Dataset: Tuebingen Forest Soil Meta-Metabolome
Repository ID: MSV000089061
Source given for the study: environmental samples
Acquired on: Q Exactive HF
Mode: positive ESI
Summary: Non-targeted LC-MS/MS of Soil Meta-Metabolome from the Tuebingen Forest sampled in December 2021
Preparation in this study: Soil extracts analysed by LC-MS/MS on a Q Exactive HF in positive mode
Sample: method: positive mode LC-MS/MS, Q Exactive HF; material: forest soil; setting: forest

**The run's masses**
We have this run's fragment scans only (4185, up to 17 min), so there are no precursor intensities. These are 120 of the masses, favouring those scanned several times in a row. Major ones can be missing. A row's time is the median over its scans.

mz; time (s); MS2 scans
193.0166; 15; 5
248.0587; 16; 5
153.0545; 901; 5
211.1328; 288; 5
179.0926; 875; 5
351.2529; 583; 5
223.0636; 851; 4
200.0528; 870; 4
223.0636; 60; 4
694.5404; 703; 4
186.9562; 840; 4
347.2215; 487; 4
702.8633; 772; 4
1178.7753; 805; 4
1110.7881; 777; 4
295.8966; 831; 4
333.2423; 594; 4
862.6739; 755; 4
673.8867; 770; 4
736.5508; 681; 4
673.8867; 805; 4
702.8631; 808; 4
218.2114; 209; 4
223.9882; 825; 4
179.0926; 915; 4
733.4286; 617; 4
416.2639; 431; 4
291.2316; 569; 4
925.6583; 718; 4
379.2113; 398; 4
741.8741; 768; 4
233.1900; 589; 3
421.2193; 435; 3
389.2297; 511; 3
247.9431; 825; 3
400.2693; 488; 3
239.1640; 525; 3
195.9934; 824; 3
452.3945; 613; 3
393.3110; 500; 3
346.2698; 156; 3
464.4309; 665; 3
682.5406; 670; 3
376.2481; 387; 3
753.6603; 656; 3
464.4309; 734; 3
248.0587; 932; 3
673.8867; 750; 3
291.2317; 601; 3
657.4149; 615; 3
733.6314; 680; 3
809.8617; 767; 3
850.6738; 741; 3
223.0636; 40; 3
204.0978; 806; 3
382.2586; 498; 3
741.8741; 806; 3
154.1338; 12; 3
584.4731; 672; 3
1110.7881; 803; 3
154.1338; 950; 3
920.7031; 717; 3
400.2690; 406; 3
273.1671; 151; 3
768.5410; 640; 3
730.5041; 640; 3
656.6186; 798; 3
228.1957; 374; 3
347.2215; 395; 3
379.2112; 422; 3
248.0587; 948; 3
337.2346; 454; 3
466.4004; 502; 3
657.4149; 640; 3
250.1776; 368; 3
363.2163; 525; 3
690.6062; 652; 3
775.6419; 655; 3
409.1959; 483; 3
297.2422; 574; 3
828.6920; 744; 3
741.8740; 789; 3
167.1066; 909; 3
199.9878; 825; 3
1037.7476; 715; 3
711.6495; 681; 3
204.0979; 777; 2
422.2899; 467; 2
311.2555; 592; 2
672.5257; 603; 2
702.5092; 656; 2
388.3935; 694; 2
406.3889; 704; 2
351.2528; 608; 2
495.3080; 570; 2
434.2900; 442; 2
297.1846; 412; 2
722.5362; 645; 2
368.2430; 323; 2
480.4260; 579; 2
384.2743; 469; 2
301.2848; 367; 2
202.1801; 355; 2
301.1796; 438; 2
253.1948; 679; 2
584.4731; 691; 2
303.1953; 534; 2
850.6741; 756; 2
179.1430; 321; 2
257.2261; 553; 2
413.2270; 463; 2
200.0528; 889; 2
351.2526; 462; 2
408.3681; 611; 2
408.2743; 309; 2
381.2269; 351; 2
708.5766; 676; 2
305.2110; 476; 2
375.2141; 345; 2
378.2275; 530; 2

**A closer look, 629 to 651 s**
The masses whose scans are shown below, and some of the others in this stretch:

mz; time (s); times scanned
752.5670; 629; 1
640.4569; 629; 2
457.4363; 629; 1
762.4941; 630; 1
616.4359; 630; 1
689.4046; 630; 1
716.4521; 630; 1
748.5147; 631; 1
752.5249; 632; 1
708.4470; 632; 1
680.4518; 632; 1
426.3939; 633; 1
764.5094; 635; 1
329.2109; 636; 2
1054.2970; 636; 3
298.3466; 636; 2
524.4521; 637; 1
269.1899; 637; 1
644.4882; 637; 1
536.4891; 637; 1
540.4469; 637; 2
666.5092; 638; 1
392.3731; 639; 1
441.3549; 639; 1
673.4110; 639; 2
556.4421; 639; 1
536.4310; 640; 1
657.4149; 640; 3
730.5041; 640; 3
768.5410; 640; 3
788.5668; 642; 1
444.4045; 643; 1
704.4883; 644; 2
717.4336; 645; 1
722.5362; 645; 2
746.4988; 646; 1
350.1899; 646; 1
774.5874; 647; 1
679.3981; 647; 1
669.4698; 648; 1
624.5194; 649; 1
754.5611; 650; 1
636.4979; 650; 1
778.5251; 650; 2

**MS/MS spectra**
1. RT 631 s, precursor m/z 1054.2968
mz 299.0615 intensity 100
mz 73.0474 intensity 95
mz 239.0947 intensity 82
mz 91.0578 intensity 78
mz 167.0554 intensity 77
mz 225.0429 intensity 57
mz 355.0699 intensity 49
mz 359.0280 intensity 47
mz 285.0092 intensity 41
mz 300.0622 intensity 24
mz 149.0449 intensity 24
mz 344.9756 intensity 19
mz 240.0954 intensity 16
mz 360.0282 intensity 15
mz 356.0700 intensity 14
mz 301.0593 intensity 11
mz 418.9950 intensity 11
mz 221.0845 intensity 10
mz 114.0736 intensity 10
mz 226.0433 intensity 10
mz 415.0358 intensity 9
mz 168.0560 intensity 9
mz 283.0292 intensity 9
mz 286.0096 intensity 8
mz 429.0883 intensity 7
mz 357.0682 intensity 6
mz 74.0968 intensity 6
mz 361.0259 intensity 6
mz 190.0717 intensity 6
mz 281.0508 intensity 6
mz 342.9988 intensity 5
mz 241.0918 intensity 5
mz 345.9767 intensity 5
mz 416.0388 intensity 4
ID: Reads as siloxane background ion.

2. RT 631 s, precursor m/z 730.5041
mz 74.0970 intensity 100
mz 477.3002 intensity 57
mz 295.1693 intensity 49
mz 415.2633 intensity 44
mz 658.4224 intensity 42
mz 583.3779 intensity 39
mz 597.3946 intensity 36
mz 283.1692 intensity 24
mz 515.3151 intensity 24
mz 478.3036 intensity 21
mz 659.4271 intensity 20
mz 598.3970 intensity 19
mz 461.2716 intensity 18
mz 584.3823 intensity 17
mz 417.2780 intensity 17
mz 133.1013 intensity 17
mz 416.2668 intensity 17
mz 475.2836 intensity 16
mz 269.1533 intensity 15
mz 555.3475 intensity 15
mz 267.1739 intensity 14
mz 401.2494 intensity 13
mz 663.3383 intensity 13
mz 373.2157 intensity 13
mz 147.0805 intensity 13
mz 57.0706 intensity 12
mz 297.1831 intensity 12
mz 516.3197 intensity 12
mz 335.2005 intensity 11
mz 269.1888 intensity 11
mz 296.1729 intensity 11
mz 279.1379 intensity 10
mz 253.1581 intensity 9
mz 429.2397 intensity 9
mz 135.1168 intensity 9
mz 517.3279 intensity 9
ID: Low-mass fragments fit 135.1168 C10H15+. No formula scored well. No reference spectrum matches.

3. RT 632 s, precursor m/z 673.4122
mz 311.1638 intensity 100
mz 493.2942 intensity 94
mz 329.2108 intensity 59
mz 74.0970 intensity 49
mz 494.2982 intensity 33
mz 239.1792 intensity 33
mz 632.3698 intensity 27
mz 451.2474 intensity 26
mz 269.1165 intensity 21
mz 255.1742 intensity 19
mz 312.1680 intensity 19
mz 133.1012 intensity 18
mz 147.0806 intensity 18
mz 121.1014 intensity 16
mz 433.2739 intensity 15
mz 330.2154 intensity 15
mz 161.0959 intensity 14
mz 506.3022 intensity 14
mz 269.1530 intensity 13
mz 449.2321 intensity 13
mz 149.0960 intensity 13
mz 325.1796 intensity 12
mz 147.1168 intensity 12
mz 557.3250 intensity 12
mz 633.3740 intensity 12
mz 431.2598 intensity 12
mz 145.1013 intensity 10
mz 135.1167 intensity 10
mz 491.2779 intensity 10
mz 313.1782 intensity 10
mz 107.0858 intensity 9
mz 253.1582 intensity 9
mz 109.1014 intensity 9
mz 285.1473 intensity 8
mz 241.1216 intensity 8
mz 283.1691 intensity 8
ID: Low-mass fragments fit 161.0959 C11H13O+, 149.0960 C10H13O+, 147.1168 C11H15+, 145.1013 C11H13+, 135.1167 C10H15+, 109.1014 C8H13+, 107.0858 C8H11+. No formula scored well. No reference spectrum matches.

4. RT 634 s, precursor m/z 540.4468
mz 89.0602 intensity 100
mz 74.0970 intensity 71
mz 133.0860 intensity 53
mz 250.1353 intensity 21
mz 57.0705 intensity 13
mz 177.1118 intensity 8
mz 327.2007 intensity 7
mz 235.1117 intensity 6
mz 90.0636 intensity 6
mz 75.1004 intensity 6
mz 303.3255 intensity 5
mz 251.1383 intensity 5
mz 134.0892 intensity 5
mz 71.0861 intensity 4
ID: The ion is C28H62NO8+.
Assigned peaks: 57.0705 C4H9+; 71.0861 C5H11+; 327.2007 C14H31O8+

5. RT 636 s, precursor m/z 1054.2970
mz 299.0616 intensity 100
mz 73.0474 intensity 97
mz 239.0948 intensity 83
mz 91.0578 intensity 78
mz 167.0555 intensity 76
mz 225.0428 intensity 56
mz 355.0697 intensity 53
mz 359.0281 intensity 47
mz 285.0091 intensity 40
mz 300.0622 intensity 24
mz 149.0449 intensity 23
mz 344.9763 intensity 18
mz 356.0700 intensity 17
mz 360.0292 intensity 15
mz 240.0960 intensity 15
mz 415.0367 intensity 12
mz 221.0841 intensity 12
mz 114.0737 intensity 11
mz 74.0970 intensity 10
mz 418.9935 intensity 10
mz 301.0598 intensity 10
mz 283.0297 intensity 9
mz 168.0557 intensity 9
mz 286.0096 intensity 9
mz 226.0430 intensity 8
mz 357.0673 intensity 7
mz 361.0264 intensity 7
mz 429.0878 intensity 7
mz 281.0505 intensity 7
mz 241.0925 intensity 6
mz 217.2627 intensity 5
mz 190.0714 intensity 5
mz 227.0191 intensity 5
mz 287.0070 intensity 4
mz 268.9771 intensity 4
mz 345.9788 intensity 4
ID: Reads as siloxane background ion.

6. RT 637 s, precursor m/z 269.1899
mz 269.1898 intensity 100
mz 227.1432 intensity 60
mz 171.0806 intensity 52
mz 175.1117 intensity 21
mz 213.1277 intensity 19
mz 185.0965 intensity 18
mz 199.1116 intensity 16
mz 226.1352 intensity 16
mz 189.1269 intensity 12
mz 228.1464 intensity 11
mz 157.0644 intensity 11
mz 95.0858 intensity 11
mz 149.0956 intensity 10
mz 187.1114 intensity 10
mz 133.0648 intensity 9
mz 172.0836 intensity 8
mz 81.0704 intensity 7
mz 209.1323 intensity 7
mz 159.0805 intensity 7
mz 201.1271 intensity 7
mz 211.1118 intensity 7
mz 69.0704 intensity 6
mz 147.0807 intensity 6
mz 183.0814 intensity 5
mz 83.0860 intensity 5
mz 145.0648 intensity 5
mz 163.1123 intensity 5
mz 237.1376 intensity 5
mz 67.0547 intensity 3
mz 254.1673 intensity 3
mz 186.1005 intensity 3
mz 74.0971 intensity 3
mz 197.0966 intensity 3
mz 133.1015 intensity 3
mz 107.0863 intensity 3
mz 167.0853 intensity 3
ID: The ion is C19H25O+.
Assigned peaks: 67.0547 C5H7+; 69.0704 C5H9+; 81.0704 C6H9+; 83.0860 C6H11+; 95.0858 C7H11+; 107.0863 C8H11+; 133.0648 C9H9O+; 145.0648 C10H9O+; 147.0807 C10H11O+; 149.0956 C10H13O+; 157.0644 C11H9O+; 159.0805 C11H11O+; 163.1123 C11H15O+; 167.0853 C13H11+; 171.0806 C12H11O+ (C7H14 lost); 175.1117 C12H15O+ (C7H10 lost); 183.0814 C13H11O+ (C6H14 lost); 185.0965 C13H13O+ (C6H12 lost); 187.1114 C13H15O+ (C6H10 lost); 189.1269 C13H17O+ (C6H8 lost); 197.0966 C14H13O+ (C5H12 lost); 199.1116 C14H15O+ (C5H10 lost); 201.1271 C14H17O+ (C5H8 lost); 209.1323 C16H17+ (C3H8O lost); 211.1118 C15H15O+ (C4H10 lost); 213.1277 C15H17O+ (C4H8 lost); 226.1352 C16H18O+•; 227.1432 C16H19O+ (C3H6 lost); 269.1898 precursor

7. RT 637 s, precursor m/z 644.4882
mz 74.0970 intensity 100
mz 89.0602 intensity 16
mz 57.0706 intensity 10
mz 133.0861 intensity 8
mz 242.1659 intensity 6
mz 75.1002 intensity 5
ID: Low-mass fragments fit 89.0602 C4H9O2+. Commonly read as 89.0602 (polyethylene glycol unit), though other structures fit. No formula scored well. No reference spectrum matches.

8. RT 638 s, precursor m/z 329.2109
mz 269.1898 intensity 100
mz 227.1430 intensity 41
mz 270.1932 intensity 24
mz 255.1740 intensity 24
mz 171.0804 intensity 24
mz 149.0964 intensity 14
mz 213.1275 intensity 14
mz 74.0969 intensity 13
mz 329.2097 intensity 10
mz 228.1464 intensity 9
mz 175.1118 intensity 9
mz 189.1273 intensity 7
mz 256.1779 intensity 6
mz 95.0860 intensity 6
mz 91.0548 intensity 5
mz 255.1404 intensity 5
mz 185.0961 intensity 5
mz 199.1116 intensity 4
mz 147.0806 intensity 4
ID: The ion is C21H29O3+.
Assigned peaks: 91.0548 C7H7+; 95.0860 C7H11+; 147.0806 C10H11O+; 149.0964 C10H13O+; 171.0804 C12H11O+; 175.1118 C12H15O+; 185.0961 C13H13O+; 189.1273 C13H17O+; 199.1116 C14H15O+; 213.1275 C15H17O+; 227.1430 C16H19O+; 255.1740 C18H23O+ (C3H6O2 lost); 269.1898 C19H25O+ (C2H4O2 lost); 329.2097 precursor

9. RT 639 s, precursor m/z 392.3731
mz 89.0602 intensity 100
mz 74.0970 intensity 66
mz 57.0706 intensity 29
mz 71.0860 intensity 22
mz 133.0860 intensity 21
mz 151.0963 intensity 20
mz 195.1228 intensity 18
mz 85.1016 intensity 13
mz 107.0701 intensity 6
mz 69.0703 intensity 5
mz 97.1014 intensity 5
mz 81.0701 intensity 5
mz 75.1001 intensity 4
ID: Tentative composition C22H50NO4+.
Assigned peaks: 57.0706 C4H9+; 69.0703 C5H9+; 71.0860 C5H11+; 81.0701 C6H9+; 85.1016 C6H13+; 97.1014 C7H13+; 107.0701 C4H11O3+; 151.0963 C6H15O4+

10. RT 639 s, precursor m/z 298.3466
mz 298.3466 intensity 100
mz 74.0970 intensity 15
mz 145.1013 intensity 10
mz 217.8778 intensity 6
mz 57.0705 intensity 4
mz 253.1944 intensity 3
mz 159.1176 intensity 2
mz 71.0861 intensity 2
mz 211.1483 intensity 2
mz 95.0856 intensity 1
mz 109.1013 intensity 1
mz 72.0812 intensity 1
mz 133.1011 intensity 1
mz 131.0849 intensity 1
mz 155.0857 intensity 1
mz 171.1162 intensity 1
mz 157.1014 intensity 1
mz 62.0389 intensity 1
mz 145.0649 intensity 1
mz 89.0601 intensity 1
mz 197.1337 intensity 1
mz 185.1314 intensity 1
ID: The ion is C20H44N+.

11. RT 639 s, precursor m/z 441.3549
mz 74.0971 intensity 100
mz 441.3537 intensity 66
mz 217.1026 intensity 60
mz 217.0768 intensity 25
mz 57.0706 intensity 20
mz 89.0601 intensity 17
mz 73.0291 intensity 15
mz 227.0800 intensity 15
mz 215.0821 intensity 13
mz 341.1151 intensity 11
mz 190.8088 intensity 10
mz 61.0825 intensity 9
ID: The ion is C24H50NaO5+. This ion alone may not settle the call.

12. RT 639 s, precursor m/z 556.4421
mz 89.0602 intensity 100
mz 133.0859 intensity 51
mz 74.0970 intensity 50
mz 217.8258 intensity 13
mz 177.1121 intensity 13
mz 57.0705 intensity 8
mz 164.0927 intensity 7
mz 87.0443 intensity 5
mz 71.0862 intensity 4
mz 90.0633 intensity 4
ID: The ion is C28H62NO9+.
Assigned peaks: 57.0705 C4H9+; 71.0862 C5H11+; 87.0443 C4H7O2+; 89.0602 C4H9O2+; 164.0927 C6H14NO4+; 177.1121 C8H17O4+

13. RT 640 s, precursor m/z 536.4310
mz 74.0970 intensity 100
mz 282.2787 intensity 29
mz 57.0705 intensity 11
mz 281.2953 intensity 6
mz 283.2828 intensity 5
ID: Tentative composition C32H58NO5+. This ion alone may not settle the call.
Assigned peaks: 57.0705 C4H9+; 74.0970 C4H12N+; 282.2787 C18H36NO+

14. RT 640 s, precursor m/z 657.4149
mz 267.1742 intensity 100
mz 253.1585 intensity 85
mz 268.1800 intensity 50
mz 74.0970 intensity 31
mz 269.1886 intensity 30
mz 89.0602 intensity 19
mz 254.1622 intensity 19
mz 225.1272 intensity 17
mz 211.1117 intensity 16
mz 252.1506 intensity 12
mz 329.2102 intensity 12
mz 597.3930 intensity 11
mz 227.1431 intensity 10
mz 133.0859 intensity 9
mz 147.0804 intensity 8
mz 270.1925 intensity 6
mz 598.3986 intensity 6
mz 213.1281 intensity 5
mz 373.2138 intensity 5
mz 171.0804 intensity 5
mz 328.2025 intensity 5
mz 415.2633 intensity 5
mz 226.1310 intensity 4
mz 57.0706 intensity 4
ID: C42H57O6+; most likely C42H56O6 as [M+H]+. No structure assigned. This scan alone may not settle the call.
Possible structures for C42H56O6 [M+H]+ (probability): 0.15 Hispidanin B, C=C1CCC2C(C)(C)CCCC2(C(=O)O)C1CC1C(C)=CCCC12C(=O)Oc1ccc3c(c12)C(OC(C)=O)CC1C(C)(C)CCCC31C; 0.04 CC(=O)OC1CC2C(C)(C)CCCC2(C)c2ccc3c(c21)C1(CCC=C(C)C1CC1C2(C)CCC4C(C)(C)CCCC41C(=O)O2)C(=O)O3; 0.81 not listed
Assigned peaks: 57.0706 C4H9+; 147.0804 C10H11O+; 171.0804 C12H11O+; 211.1117 C15H15O+; 213.1281 C15H17O+; 225.1272 C16H17O+; 227.1431 C16H19O+; 252.1506 C18H20O+•; 253.1585 C18H21O+; 267.1742 C19H23O+; 415.2633 C29H35O2+; 597.3930 C40H53O4+ (C2H4O2 lost)

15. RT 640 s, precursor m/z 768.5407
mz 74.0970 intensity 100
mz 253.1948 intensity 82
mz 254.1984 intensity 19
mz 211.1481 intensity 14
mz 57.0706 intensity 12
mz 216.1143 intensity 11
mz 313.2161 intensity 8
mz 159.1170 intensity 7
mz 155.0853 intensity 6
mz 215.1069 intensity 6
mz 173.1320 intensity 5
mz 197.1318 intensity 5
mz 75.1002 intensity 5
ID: Low-mass fragments fit 159.1170 C12H15+, 155.0853 C12H11+. No formula scored well. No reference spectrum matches.

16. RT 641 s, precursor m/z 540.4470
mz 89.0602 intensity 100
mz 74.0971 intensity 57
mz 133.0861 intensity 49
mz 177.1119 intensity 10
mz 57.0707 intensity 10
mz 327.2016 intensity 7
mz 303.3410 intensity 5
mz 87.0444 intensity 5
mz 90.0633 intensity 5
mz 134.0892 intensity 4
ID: The ion is C28H62NO8+.
Assigned peaks: 57.0707 C4H9+; 87.0444 C4H7O2+; 327.2016 C14H31O8+

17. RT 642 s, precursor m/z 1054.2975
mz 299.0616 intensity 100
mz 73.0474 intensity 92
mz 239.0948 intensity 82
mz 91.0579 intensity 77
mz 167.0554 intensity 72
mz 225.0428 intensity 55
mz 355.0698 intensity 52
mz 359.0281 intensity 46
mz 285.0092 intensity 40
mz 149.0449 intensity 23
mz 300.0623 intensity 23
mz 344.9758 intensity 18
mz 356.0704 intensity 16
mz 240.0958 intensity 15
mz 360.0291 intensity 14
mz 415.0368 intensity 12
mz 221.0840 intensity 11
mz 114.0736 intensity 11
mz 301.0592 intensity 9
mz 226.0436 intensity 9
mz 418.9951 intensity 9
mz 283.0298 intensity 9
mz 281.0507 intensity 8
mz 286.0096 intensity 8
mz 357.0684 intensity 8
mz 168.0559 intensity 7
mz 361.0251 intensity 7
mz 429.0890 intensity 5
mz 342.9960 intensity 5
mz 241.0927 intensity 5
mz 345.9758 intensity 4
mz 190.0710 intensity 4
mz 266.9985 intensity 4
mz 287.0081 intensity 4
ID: Reads as siloxane background ion.

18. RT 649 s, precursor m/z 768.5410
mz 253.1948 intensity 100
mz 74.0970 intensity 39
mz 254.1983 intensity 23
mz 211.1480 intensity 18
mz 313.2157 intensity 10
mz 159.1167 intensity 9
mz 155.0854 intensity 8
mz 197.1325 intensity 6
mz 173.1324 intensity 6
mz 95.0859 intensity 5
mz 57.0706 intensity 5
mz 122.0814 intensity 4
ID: Low-mass fragments fit 173.1324 C13H17+, 159.1167 C12H15+, 155.0854 C12H11+, 95.0859 C7H11+. No formula scored well. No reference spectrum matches.

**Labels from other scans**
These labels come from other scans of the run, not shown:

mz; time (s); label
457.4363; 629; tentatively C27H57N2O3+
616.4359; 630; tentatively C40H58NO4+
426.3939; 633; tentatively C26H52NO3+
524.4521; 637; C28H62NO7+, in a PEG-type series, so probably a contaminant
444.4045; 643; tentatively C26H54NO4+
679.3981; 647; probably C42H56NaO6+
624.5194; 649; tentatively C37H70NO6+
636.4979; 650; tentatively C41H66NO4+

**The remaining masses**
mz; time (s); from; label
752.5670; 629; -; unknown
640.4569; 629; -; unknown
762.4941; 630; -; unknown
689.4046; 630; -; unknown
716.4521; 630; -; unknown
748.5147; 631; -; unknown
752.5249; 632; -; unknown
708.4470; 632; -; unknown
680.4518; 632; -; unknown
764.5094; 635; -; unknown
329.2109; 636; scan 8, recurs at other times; C21H29O3+ (perhaps background, or a peak's tail)
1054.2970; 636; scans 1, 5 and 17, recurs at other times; probably a siloxane background ion (perhaps background, or a peak's tail)
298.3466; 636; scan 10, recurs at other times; probably C20H44N+ (perhaps background, or a peak's tail)
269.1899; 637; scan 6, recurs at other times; C19H25O+ (perhaps background, or a peak's tail)
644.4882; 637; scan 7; unknown
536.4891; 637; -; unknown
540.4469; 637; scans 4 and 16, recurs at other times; C28H62NO8+ (perhaps background, or a peak's tail)
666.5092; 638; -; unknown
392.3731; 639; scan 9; tentatively C22H50NO4+, in a PEG-type series, so probably a contaminant
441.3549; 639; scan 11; probably C24H50NaO5+
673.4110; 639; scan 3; unknown
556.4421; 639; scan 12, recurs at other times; C28H62NO9+ (perhaps background, or a peak's tail)
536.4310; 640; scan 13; tentatively C32H58NO5+
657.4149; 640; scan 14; probably C42H56O6 [M+H]+
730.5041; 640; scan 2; unknown
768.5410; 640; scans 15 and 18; unknown
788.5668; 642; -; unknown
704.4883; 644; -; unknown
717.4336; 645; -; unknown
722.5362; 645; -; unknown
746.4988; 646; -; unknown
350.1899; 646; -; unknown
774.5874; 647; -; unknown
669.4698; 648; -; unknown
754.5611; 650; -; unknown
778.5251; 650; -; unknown